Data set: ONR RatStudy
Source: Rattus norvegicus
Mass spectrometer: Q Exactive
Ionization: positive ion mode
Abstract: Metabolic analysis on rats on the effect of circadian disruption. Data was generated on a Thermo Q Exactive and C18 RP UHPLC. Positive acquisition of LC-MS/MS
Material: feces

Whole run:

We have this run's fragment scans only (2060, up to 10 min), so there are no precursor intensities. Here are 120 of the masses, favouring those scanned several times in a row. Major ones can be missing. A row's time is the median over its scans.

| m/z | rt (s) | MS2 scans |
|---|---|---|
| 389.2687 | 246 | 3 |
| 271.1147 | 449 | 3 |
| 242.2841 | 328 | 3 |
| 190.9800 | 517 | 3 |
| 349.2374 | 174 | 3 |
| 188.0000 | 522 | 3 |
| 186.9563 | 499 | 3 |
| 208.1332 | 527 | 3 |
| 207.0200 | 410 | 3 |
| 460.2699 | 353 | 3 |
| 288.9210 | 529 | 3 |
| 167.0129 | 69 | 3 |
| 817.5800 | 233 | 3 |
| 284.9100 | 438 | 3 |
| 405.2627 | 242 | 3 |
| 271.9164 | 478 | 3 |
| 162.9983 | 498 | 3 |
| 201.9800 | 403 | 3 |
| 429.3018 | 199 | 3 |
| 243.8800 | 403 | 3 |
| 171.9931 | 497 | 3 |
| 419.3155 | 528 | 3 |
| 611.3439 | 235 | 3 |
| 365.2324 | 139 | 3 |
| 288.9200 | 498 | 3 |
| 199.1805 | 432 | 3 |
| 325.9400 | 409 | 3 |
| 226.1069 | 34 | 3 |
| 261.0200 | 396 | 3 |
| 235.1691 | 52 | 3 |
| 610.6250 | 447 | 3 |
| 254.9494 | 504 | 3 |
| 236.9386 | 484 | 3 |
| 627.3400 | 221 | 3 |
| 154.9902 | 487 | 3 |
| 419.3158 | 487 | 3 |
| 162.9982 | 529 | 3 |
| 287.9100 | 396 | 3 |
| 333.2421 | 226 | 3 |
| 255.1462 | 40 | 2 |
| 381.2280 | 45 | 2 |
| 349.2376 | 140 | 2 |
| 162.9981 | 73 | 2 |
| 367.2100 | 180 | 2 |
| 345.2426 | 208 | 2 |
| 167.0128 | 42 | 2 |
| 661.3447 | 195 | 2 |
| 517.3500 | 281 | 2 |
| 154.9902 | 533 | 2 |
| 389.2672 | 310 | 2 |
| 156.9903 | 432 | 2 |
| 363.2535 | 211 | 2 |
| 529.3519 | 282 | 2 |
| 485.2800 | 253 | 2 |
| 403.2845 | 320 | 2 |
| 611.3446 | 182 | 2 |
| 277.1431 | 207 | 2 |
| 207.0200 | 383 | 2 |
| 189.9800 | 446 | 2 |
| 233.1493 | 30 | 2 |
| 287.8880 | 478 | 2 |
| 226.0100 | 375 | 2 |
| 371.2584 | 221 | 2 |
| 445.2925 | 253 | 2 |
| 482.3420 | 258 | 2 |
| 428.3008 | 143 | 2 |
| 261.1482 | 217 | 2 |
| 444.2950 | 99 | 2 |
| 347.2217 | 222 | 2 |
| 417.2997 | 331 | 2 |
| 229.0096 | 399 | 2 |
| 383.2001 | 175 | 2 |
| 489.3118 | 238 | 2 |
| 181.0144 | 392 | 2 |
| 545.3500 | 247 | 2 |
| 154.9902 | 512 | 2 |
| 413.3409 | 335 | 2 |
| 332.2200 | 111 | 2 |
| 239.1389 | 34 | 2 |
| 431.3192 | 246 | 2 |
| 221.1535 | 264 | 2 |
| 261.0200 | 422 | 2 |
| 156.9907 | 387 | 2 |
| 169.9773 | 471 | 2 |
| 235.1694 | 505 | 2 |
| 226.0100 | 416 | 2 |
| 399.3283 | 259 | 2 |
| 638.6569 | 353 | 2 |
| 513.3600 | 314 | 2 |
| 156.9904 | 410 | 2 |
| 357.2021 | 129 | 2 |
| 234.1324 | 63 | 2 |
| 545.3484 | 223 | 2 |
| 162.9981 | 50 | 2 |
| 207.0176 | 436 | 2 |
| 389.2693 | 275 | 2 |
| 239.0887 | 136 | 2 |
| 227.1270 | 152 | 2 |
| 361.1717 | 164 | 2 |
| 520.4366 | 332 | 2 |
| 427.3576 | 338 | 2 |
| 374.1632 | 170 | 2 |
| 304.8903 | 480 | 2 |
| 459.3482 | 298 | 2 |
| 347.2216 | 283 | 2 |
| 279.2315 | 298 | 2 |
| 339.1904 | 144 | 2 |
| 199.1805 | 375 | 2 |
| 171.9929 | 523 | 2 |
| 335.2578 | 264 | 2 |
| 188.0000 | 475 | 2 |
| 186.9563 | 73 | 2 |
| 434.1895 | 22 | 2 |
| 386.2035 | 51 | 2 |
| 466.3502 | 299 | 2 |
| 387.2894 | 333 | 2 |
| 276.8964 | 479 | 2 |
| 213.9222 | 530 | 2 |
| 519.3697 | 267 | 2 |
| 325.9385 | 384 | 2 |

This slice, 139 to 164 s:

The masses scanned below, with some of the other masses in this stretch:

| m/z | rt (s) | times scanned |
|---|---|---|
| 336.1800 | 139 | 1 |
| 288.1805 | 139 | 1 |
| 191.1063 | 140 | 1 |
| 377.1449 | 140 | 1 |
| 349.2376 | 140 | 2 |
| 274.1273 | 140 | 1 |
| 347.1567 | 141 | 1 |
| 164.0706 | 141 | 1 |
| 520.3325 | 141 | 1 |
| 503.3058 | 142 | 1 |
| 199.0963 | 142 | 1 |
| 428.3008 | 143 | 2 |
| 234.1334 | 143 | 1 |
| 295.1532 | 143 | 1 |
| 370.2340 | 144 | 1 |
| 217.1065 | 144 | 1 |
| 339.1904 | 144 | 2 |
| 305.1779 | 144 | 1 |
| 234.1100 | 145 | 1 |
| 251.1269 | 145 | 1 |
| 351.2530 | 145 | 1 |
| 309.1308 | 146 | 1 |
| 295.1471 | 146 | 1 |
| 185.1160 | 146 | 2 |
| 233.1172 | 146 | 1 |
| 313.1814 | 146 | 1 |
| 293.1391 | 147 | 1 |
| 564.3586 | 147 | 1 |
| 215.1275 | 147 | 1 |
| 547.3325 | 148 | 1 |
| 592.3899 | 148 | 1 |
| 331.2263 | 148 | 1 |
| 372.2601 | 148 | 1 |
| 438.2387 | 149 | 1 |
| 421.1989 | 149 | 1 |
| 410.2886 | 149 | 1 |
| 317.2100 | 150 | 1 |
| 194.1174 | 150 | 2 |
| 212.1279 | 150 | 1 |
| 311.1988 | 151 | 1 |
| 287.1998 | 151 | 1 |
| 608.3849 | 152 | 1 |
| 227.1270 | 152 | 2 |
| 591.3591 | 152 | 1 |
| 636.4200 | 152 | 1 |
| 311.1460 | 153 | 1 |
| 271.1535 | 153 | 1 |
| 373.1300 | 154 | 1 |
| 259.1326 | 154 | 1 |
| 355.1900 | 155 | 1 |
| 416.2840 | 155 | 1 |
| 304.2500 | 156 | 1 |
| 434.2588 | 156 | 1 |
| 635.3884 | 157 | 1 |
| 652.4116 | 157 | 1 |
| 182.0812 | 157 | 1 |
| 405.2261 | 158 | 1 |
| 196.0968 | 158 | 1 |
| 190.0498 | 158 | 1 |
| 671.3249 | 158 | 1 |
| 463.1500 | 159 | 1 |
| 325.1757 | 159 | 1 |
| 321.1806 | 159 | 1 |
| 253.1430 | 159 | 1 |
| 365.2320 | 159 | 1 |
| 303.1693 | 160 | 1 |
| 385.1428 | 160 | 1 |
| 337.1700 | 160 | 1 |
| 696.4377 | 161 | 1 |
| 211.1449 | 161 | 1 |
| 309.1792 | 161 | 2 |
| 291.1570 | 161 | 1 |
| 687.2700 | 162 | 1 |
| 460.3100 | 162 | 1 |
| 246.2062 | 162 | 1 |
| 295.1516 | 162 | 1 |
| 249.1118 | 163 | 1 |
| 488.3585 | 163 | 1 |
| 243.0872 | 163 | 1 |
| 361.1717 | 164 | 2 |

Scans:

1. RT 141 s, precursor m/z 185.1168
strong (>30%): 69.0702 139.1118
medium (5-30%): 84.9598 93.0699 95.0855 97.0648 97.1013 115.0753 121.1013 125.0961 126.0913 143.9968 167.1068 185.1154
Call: Ion C10H17O3+, likely [M+H]+ of C10H16O3; structure open. Confidence 0.71.
Peak formulas, by exact mass: 69.0702: C5H9+ | 93.0699: C7H9+ | 95.0855: C7H11+ | 97.0648: C6H9O+ | 97.1013: C7H13+ | 115.0753: C6H11O2+ | 125.0961: C8H13O+ | 139.1118: C9H15O+ | 167.1068: C10H15O2+ | 185.1154: precursor

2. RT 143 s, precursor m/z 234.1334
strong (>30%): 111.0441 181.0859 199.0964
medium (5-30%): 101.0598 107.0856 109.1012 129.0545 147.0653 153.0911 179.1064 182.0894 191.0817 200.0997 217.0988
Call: Ion C10H20NO5+, likely [M+NH4]+ of C10H16O5; structure open. Confidence 0.98.
Peak formulas, by exact mass: 101.0598: C5H9O2+ | 107.0856: C8H11+ | 109.1012: C8H13+ | 111.0441: C6H7O2+ | 129.0545: C6H9O3+ | 147.0653: C6H11O4+ | 153.0911: C9H13O2+ | 181.0859: C10H13O3+ | 199.0964: C10H15O4+

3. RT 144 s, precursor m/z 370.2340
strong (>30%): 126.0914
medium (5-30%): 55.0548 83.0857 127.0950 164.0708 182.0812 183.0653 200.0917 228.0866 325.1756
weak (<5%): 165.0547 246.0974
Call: Tentative formulas, best first: C18H32N3O5+, score 0.22. Losses from the precursor: C2H7N to 325.1756. Small ions: 83.0857 C6H11+, 55.0548 C4H7+.

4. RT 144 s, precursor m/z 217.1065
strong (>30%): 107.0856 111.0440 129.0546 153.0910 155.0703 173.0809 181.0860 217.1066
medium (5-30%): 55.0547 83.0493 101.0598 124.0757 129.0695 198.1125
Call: Ion C10H17O5+, likely [M+H]+ of C10H16O5; structure open. Confidence 0.84.
Peak formulas, by exact mass: 55.0547: C4H7+ | 83.0493: C5H7O+ | 101.0598: C5H9O2+ | 107.0856: C8H11+ | 111.0440: C6H7O2+ | 129.0546: C6H9O3+ | 153.0910: C9H13O2+ | 155.0703: C8H11O3+ | 173.0809: C8H13O4+ | 181.0860: C10H13O3+ | 217.1066: precursor

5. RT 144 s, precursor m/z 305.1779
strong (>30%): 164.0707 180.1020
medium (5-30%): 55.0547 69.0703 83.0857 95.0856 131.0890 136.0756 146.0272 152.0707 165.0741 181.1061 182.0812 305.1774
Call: Small ions: 95.0856 C7H11+, 83.0857 C6H11+, 69.0703 C5H9+, 55.0547 C4H7+.

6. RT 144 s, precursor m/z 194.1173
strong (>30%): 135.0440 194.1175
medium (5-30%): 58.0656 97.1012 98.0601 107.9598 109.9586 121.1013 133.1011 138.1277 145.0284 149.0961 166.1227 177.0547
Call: The ion is C11H16NO2+. This scan alone may not settle the call. Confidence 0.93.
Peak formulas, by exact mass: 58.0656: C3H8N+ | 97.1012: C7H13+ | 98.0601: C5H8NO+ | 133.1011: C10H13+ | 135.0440: C8H7O2+ | 138.1277: C9H16N+ | 149.0961: C10H13O+ | 166.1227: C10H16NO+ | 194.1175: precursor

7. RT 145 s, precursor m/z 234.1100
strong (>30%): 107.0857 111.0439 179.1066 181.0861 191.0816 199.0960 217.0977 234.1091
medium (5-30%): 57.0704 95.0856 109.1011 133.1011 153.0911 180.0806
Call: The ion is C11H17NNaO3+. Another ion of the same compound would help confirm this. Confidence 0.93.
Peak formulas, by exact mass: 57.0704: C4H9+ | 95.0856: C7H11+ | 107.0857: C8H11+ | 109.1011: C8H13+ | 111.0439: C6H7O2+ | 133.1011: C10H13+ | 153.0911: C9H13O2+ | 179.1066: C11H15O2+ | 181.0861: C10H13O3+ | 234.1091: precursor

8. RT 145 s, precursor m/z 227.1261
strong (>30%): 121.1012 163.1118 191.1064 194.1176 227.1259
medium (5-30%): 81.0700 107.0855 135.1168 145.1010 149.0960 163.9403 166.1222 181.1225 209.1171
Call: Small ions: 135.1168 C10H15+, 107.0855 C8H11+, 81.0700 C6H9+.

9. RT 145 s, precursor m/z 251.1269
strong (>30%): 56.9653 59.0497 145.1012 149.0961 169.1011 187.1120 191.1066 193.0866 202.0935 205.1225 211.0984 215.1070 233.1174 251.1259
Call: Losses from the precursor: 2 H2O to 215.1070, CH2O2 to 205.1225, C2H4O2 to 191.1066, CH2O2 + H2O to 187.1120. Small ions: 145.1012 C11H13+, 59.0497 C3H7O+.

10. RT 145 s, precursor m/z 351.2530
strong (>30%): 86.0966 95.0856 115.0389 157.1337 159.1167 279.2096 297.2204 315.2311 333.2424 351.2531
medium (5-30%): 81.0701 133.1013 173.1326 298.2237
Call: Losses from the precursor: H2O to 333.2424, 2 H2O to 315.2311, 3 H2O to 297.2204. Small ions: 173.1326 C13H17+, 159.1167 C12H15+, 133.1013 C10H13+, 115.0389 C5H7O3+, 95.0856 C7H11+, 86.0966 C5H12N+, 81.0701 C6H9+.

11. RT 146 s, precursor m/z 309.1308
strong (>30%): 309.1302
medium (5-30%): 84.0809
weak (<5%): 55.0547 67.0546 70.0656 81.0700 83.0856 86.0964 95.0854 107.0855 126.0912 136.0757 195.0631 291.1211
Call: Losses from the precursor: H2O to 291.1211. Small ions: 107.0855 C8H11+, 95.0854 C7H11+, 86.0964 C5H12N+, 84.0809 C5H10N+, 83.0856 C6H11+, 81.0700 C6H9+, 70.0656 C4H8N+, 67.0546 C5H7+, 55.0547 C4H7+.

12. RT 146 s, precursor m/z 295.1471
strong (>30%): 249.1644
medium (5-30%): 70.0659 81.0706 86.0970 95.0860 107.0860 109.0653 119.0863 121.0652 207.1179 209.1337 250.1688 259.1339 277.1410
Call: Small ions: 121.0652 C8H9O+, 119.0863 C9H11+, 109.0653 C7H9O+, 107.0860 C8H11+, 95.0860 C7H11+, 86.0970 C5H12N+, 81.0706 C6H9+, 70.0659 C4H8N+.

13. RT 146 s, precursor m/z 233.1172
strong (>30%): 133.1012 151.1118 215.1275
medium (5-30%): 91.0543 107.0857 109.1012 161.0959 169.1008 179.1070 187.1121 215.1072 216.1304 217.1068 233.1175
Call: The ion is C14H17O3+. Confidence 0.99.
Peak formulas, by exact mass: 91.0543: C7H7+ | 107.0857: C8H11+ | 109.1012: C8H13+ | 133.1012: C10H13+ | 151.1118: C10H15O+ | 161.0959: C11H13O+ | 169.1008: C13H13+ | 179.1070: C11H15O2+ | 187.1121: C13H15O+ | 215.1072: C14H15O2+ | 233.1175: precursor

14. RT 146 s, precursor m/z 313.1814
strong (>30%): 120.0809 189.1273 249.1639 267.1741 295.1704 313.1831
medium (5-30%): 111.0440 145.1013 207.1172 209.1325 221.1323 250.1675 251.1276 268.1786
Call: Losses from the precursor: H2O to 295.1704. Small ions: 145.1013 C11H13+.

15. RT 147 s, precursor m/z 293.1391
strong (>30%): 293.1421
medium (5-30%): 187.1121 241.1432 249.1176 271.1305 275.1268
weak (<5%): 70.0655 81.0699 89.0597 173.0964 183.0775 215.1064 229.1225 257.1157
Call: Losses from the precursor: CH2O2 + H2O to 229.1225. Small ions: 89.0597 C4H9O2+, 81.0699 C6H9+, 70.0655 C4H8N+.

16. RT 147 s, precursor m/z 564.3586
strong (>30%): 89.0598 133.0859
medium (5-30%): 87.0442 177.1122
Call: Level 2: dodecaethylene glycol | C24H50O13 | [M+NH4]+ | OCCOCCOCCOCCOCCOCCOCCOCCOCCOCCOCCOCCO. Class: Organic oxygen compounds / Organooxygen compounds.
Peak formulas, by exact mass: 87.0442: C4H7O2+ | 89.0598: C4H9O2+ (*CCOCCO) | 133.0859: C6H13O3+ (*CCOCCOCCO) | 177.1122: C8H17O4+ (*CCOCCOCCOCCO)

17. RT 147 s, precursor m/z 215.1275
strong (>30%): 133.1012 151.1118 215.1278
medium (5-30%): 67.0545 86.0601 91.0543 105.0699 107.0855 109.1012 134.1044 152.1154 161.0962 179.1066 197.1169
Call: Ion C11H19O4+, likely [M+H]+ of C11H18O4; structure open. Confidence 0.98.
Peak formulas, by exact mass: 67.0545: C5H7+ | 91.0543: C7H7+ | 105.0699: C8H9+ | 107.0855: C8H11+ | 109.1012: C8H13+ | 133.1012: C10H13+ | 151.1118: C10H15O+ | 161.0962: C11H13O+ | 179.1066: C11H15O2+ | 197.1169: C11H17O3+ | 215.1278: precursor

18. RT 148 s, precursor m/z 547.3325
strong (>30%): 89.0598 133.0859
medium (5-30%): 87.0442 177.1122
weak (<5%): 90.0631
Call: Elutes with scan 16, and the two masses fit one molecule, C24H50O13, as [M+NH4]+ there and [M+H]+ here. [M+H]+ of C24H50O13, probably dodecaethylene glycol, OCCOCCOCCOCCOCCOCCOCCOCCOCCOCCOCCOCCO. Confidence 0.84. Class: Organooxygen compounds.
Peak formulas, by exact mass: 87.0442: C4H7O2+ | 89.0598: C4H9O2+ (*CCOCCO) | 133.0859: C6H13O3+ (*CCOCCOCCO) | 177.1122: C8H17O4+ (*CCOCCOCCOCCO)
Ranked candidates for C24H50O13 [M+H]+: dodecaethylene glycol, OCCOCCOCCOCCOCCOCCOCCOCCOCCOCCOCCOCCO, p=0.84 | not listed, p=0.16

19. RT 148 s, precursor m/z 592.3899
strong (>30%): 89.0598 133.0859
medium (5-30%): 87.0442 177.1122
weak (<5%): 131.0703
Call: Ion C26H58NO13+, likely [M+NH4]+ of C26H54O13; structure open. Confidence 0.77. Class: Organooxygen compounds.
Peak formulas, by exact mass: 87.0442: C4H7O2+ | 89.0598: C4H9O2+ | 131.0703: C6H11O3+ | 133.0859: C6H13O3+ | 177.1122: C8H17O4+
Ranked candidates for C26H54O13 [M+NH4]+: CCOCCOCCOCCOCCOCCOCCOCCOCCOCCOCCOCCOCCO, p=0.43 | OCCOCCOCCOCCOCCOCCCCOCCOCCOCCOCCOCCOCCO, p=0.05 | not listed, p=0.52

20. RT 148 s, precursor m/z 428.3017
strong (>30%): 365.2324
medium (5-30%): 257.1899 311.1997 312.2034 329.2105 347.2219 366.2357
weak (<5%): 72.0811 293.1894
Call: Tentative composition C23H42NO6+. Confidence 0.64.
Peak formulas, by exact mass: 311.1997: C21H27O2+ | 329.2105: C21H29O3+ | 347.2219: C21H31O4+ | 365.2324: C21H33O5+

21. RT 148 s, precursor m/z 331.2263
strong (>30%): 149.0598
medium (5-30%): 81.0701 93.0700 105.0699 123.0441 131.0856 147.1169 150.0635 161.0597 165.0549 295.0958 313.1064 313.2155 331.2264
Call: The ion is C21H31O3+. Confidence 1.00.
Peak formulas, by exact mass: 81.0701: C6H9+ | 93.0700: C7H9+ | 105.0699: C8H9+ | 123.0441: C7H7O2+ | 131.0856: C10H11+ | 147.1169: C11H15+ | 149.0598: C9H9O2+ | 161.0597: C10H9O2+ | 165.0549: C9H9O3+ | 313.2155: C21H29O2+ | 331.2264: precursor
Ranked candidates for C21H30O3 [M+H]+: Bezisterim, C#CC1(O)CCC2C3C(O)C=C4CC(O)CCC4(C)C3CCC21C, p=0.35 | 16,17-Epoxypregnenolone, CC(=O)C12OC1CC1C3CC=C4CC(O)CCC4(C)C3CCC12C, p=0.06 | Dehydroepiandrosterone acetate, CC(=O)OC1CCC2(C)C(=CCC3C4CCC(=O)C4(C)CCC32)C1, p=0.05 | not listed, p=0.54

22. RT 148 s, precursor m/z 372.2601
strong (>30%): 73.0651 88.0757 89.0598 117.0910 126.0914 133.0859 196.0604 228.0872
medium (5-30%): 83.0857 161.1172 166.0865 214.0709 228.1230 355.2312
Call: Tentative composition C16H38NO8+. The call may need more than this one scan. Confidence 0.62.
Peak formulas, by exact mass: 73.0651: C4H9O+ | 83.0857: C6H11+ | 89.0598: C4H9O2+ | 117.0910: C6H13O2+ | 133.0859: C6H13O3+ | 161.1172: C8H17O3+ | 166.0865: C9H12NO2+ | 355.2312: C16H35O8+

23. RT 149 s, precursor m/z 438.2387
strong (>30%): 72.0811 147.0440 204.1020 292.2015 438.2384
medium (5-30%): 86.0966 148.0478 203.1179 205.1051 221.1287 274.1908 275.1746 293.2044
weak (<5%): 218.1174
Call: [M+H]+ of C25H31N3O4. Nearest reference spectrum Dicoumaroyl Spermidine, O=C(C=Cc1ccc(O)cc1)NCCCCNCCCNC(=O)C=Cc1ccc(O)cc1; the fit is partial, so an isomer is as likely. Belongs to Benzenoids / Benzene and substituted derivatives.
Peak formulas, by exact mass: 72.0811: C4H10N+ | 147.0440: C9H7O2+ | 203.1179: C12H15N2O+ | 204.1020: C12H14NO2+ | 221.1287: C12H17N2O2+ | 274.1908: C16H24N3O+ | 275.1746: C16H23N2O2+ | 292.2015: C16H26N3O2+ | 438.2384: precursor

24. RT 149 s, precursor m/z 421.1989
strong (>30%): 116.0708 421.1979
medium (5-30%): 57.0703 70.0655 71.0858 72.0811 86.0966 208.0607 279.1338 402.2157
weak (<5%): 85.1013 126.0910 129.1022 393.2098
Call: Small ions: 116.0708 C5H10NO2+, 86.0966 C5H12N+, 85.1013 C6H13+, 72.0811 C4H10N+, 71.0858 C5H11+, 70.0655 C4H8N+, 57.0703 C4H9+.

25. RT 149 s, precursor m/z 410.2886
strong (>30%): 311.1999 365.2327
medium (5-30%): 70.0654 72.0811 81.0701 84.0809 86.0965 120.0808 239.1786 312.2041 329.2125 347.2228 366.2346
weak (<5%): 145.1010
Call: Tentative composition C23H40NO5+. Confidence 0.53.
Peak formulas, by exact mass: 70.0654: C4H8N+ | 72.0811: C4H10N+ | 81.0701: C6H9+ | 84.0809: C5H10N+ | 86.0965: C5H12N+ | 120.0808: C8H10N+ | 145.1010: C11H13+ | 311.1999: C21H27O2+ | 329.2125: C21H29O3+ | 347.2228: C21H31O4+ | 365.2327: C21H33O5+

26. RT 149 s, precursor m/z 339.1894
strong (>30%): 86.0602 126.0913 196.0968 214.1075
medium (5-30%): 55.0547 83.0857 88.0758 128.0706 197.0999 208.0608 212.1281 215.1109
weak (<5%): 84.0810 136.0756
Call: Tentative formulas, best first: C17H27N2O5+, score 0.78; C15H28N2NaO5+, score 0.10. If right, neutral C17H26N2O5, [M+H]+. Assuming C17H27N2O5+: assigned product ions: 214.1075 C10H16NO4+, 212.1281 C11H18NO3+, 208.0608 C10H10NO4+, 196.0968 C10H14NO3+, 136.0756 C8H10NO+, 128.0706 C6H10NO2+, 126.0913 C7H12NO+, 88.0758 C4H10NO+, 86.0602 C4H8NO+, 84.0810 C5H10N+, 83.0857 C6H11+, 55.0547 C4H7+.

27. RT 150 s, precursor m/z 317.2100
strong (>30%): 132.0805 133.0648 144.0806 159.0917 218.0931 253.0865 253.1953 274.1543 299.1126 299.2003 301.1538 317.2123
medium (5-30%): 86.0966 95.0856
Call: Losses from the precursor: H2O to 299.2003, CH2O2 + H2O to 253.1953. Small ions: 95.0856 C7H11+, 86.0966 C5H12N+.

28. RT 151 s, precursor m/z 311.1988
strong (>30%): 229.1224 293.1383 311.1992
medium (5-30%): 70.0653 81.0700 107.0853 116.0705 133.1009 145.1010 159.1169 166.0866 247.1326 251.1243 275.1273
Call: Small ions: 159.1169 C12H15+, 145.1010 C11H13+, 133.1009 C10H13+, 107.0853 C8H11+, 81.0700 C6H9+, 70.0653 C4H8N+.

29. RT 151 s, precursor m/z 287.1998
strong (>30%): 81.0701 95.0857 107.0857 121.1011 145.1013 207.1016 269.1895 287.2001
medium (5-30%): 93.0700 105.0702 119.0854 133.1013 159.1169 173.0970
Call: Losses from the precursor: H2O to 269.1895. Small ions: 159.1169 C12H15+, 145.1013 C11H13+, 133.1013 C10H13+, 119.0854 C9H11+, 107.0857 C8H11+, 105.0702 C8H9+, 95.0857 C7H11+, 93.0700 C7H9+, 81.0701 C6H9+.

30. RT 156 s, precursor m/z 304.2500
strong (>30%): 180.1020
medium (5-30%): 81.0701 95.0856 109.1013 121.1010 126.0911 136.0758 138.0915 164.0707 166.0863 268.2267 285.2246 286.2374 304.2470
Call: Tentative composition C16H34NO4+.

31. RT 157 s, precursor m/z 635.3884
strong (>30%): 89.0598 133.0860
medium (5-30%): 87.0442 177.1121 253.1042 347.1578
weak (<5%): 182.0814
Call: [M+H]+ of C28H58O15, probably HO-PEG14-OH, OCCOCCOCCOCCOCCOCCOCCOCCOCCOCCOCCOCCOCCOCCO. Confidence 0.81. Class: Organooxygen compounds.
Peak formulas, by exact mass: 87.0442: C4H7O2+ | 89.0598: C4H9O2+ (*CCOCCO) | 133.0860: C6H13O3+ (*CCOCCOCCO) | 177.1121: C8H17O4+ (*CCOCCOCCOCCO)
Ranked candidates for C28H58O15 [M+H]+: HO-PEG14-OH, OCCOCCOCCOCCOCCOCCOCCOCCOCCOCCOCCOCCOCCOCCO, p=0.81 | not listed, p=0.19

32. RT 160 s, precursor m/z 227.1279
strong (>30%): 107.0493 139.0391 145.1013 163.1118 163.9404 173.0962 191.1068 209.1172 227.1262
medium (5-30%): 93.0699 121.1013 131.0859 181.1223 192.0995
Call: The ion is C12H19O4+. Confidence 1.00.
Peak formulas, by exact mass: 93.0699: C7H9+ | 107.0493: C7H7O+ | 131.0859: C10H11+ | 139.0391: C7H7O3+ | 145.1013: C11H13+ | 163.1118: C11H15O+ | 173.0962: C12H13O+ | 181.1223: C11H17O2+ | 191.1068: C12H15O2+ | 209.1172: C12H17O3+ | 227.1262: precursor

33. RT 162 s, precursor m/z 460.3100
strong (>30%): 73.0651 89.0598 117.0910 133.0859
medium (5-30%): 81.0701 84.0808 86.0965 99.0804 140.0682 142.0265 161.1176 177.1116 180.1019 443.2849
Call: [M+NH4]+ of C20H42O10, probably PEG-10EO, CCOCCOCCOCCOCCOCCOCCOCCOCCOCCO. Confidence 0.72. Class: Organooxygen compounds.
Peak formulas, by exact mass: 73.0651: C4H9O+ (*CCOCC) | 81.0701: C6H9+ | 89.0598: C4H9O2+ | 99.0804: C6H11O+ | 117.0910: C6H13O2+ (*CCOCCOCC) | 133.0859: C6H13O3+ | 142.0265: C6H6O4+• | 161.1176: C8H17O3+ (*CCOCCOCCOCC) | 177.1116: C8H17O4+ | 180.1019: C10H14NO2+ | 443.2849: C20H43O10+
Ranked candidates for C20H42O10 [M+NH4]+: PEG-10EO, CCOCCOCCOCCOCCOCCOCCOCCOCCOCCO, p=0.72 | not listed, p=0.28

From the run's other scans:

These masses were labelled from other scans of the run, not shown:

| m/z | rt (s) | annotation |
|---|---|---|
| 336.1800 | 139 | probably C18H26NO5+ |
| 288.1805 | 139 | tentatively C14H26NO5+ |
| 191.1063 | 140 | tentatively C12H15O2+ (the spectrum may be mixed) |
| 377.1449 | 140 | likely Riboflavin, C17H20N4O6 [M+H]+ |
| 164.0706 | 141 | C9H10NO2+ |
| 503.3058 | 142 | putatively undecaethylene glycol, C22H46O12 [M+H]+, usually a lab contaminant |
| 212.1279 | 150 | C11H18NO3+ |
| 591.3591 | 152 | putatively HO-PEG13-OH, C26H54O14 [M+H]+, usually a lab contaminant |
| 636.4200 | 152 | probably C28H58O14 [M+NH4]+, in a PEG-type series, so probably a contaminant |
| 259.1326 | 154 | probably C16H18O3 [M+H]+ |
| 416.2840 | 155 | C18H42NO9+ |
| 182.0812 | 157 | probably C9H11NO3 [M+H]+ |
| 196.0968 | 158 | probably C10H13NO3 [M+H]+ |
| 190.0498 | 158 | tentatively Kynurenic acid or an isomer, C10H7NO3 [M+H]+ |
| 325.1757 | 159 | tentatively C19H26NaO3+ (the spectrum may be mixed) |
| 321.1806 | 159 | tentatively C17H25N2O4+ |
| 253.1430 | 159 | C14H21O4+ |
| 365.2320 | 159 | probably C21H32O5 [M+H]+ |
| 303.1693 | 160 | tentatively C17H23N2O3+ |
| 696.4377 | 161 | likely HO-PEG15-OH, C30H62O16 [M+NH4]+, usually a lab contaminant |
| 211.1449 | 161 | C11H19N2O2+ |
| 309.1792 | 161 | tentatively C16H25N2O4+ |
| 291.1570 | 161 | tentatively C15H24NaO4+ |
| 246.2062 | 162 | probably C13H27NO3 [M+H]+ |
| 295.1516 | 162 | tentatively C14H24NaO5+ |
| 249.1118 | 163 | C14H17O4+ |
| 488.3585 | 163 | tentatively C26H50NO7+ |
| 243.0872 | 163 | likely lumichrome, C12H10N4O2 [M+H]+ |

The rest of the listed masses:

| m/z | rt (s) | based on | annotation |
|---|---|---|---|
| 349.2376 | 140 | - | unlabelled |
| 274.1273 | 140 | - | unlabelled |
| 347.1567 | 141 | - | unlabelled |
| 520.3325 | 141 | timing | probably [M+NH4]+ of the molecule that gives 503.3058 (putatively undecaethylene glycol), usually a lab contaminant |
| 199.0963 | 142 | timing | probably [M+H-H2O]+ of the molecule that gives 234.1334 (C10H16O5) |
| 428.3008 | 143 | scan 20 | tentatively C23H42NO6+ |
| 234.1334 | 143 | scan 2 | probably C10H16O5 [M+NH4]+ |
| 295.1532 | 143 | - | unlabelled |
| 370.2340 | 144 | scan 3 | unlabelled |
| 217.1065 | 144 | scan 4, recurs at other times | probably C10H16O5 [M+H]+ (perhaps background, or a peak's tail) |
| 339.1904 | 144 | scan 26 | unlabelled |
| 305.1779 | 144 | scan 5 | unlabelled |
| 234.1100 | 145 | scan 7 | probably C11H17NNaO3+ |
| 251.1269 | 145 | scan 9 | unlabelled |
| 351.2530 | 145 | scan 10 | unlabelled |
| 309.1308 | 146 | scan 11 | unlabelled |
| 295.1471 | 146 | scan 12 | unlabelled |
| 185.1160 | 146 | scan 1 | probably C10H16O3 [M+H]+ |
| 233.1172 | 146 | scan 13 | C14H17O3+ |
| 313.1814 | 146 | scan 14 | unlabelled |
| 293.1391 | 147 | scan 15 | unlabelled |
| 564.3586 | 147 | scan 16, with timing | probably [M+NH4]+ of the molecule that gives 547.3325 (likely dodecaethylene glycol), usually a lab contaminant |
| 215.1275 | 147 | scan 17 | probably C11H18O4 [M+H]+ |
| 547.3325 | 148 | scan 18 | likely dodecaethylene glycol, C24H50O13 [M+H]+, usually a lab contaminant |
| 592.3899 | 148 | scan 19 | probably C26H54O13 [M+NH4]+, in a PEG-type series, so probably a contaminant |
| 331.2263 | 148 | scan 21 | C21H31O3+ |
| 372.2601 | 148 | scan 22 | tentatively C16H38NO8+ |
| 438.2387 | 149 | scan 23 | tentatively Dicoumaroyl Spermidine or an isomer, C25H31N3O4 [M+H]+ |
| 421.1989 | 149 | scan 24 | unlabelled |
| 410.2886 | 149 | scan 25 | tentatively C23H40NO5+ |
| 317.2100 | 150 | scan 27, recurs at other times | unlabelled (perhaps background, or a peak's tail) |
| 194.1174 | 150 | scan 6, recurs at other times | probably C11H16NO2+ (perhaps background, or a peak's tail) |
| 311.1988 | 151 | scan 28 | unlabelled |
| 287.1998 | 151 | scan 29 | unlabelled |
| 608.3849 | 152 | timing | probably [M+NH4]+ of the molecule that gives 591.3591 (putatively HO-PEG13-OH), usually a lab contaminant |
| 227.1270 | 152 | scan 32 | C12H19O4+ |
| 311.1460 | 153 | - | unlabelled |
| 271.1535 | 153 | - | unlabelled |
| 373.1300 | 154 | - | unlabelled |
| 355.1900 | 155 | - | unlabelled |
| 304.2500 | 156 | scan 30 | tentatively C16H34NO4+ |
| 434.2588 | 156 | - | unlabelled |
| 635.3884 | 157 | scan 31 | likely HO-PEG14-OH, C28H58O15 [M+H]+, usually a lab contaminant |
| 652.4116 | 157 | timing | probably [M+NH4]+ of the molecule that gives 635.3884 (likely HO-PEG14-OH), usually a lab contaminant |
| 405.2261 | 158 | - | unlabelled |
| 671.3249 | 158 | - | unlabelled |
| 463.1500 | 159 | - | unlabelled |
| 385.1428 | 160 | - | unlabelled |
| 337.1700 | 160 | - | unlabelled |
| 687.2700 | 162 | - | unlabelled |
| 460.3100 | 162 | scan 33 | likely PEG-10EO, C20H42O10 [M+NH4]+, usually a lab contaminant |
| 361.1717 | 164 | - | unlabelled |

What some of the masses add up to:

- At 142 s, 2 masses probably come from one molecule, putatively undecaethylene glycol (C22H46O12), usually a lab contaminant: 503.3058 [M+H]+ and 520.3325 [M+NH4]+.
- At 143 s, 2 masses probably come from one molecule, C10H16O5: 234.1334 [M+NH4]+ and 199.0963 [M+H-H2O]+.
- At 148 s, 2 masses probably come from one molecule, likely dodecaethylene glycol (C24H50O13), usually a lab contaminant: 547.3325 [M+H]+ and 564.3586 [M+NH4]+.
- At 152 s, 2 masses probably come from one molecule, putatively HO-PEG13-OH (C26H54O14), usually a lab contaminant: 591.3591 [M+H]+ and 608.3849 [M+NH4]+.
- At 157 s, 2 masses probably come from one molecule, likely HO-PEG14-OH (C28H58O15), usually a lab contaminant: 635.3884 [M+H]+ and 652.4116 [M+NH4]+.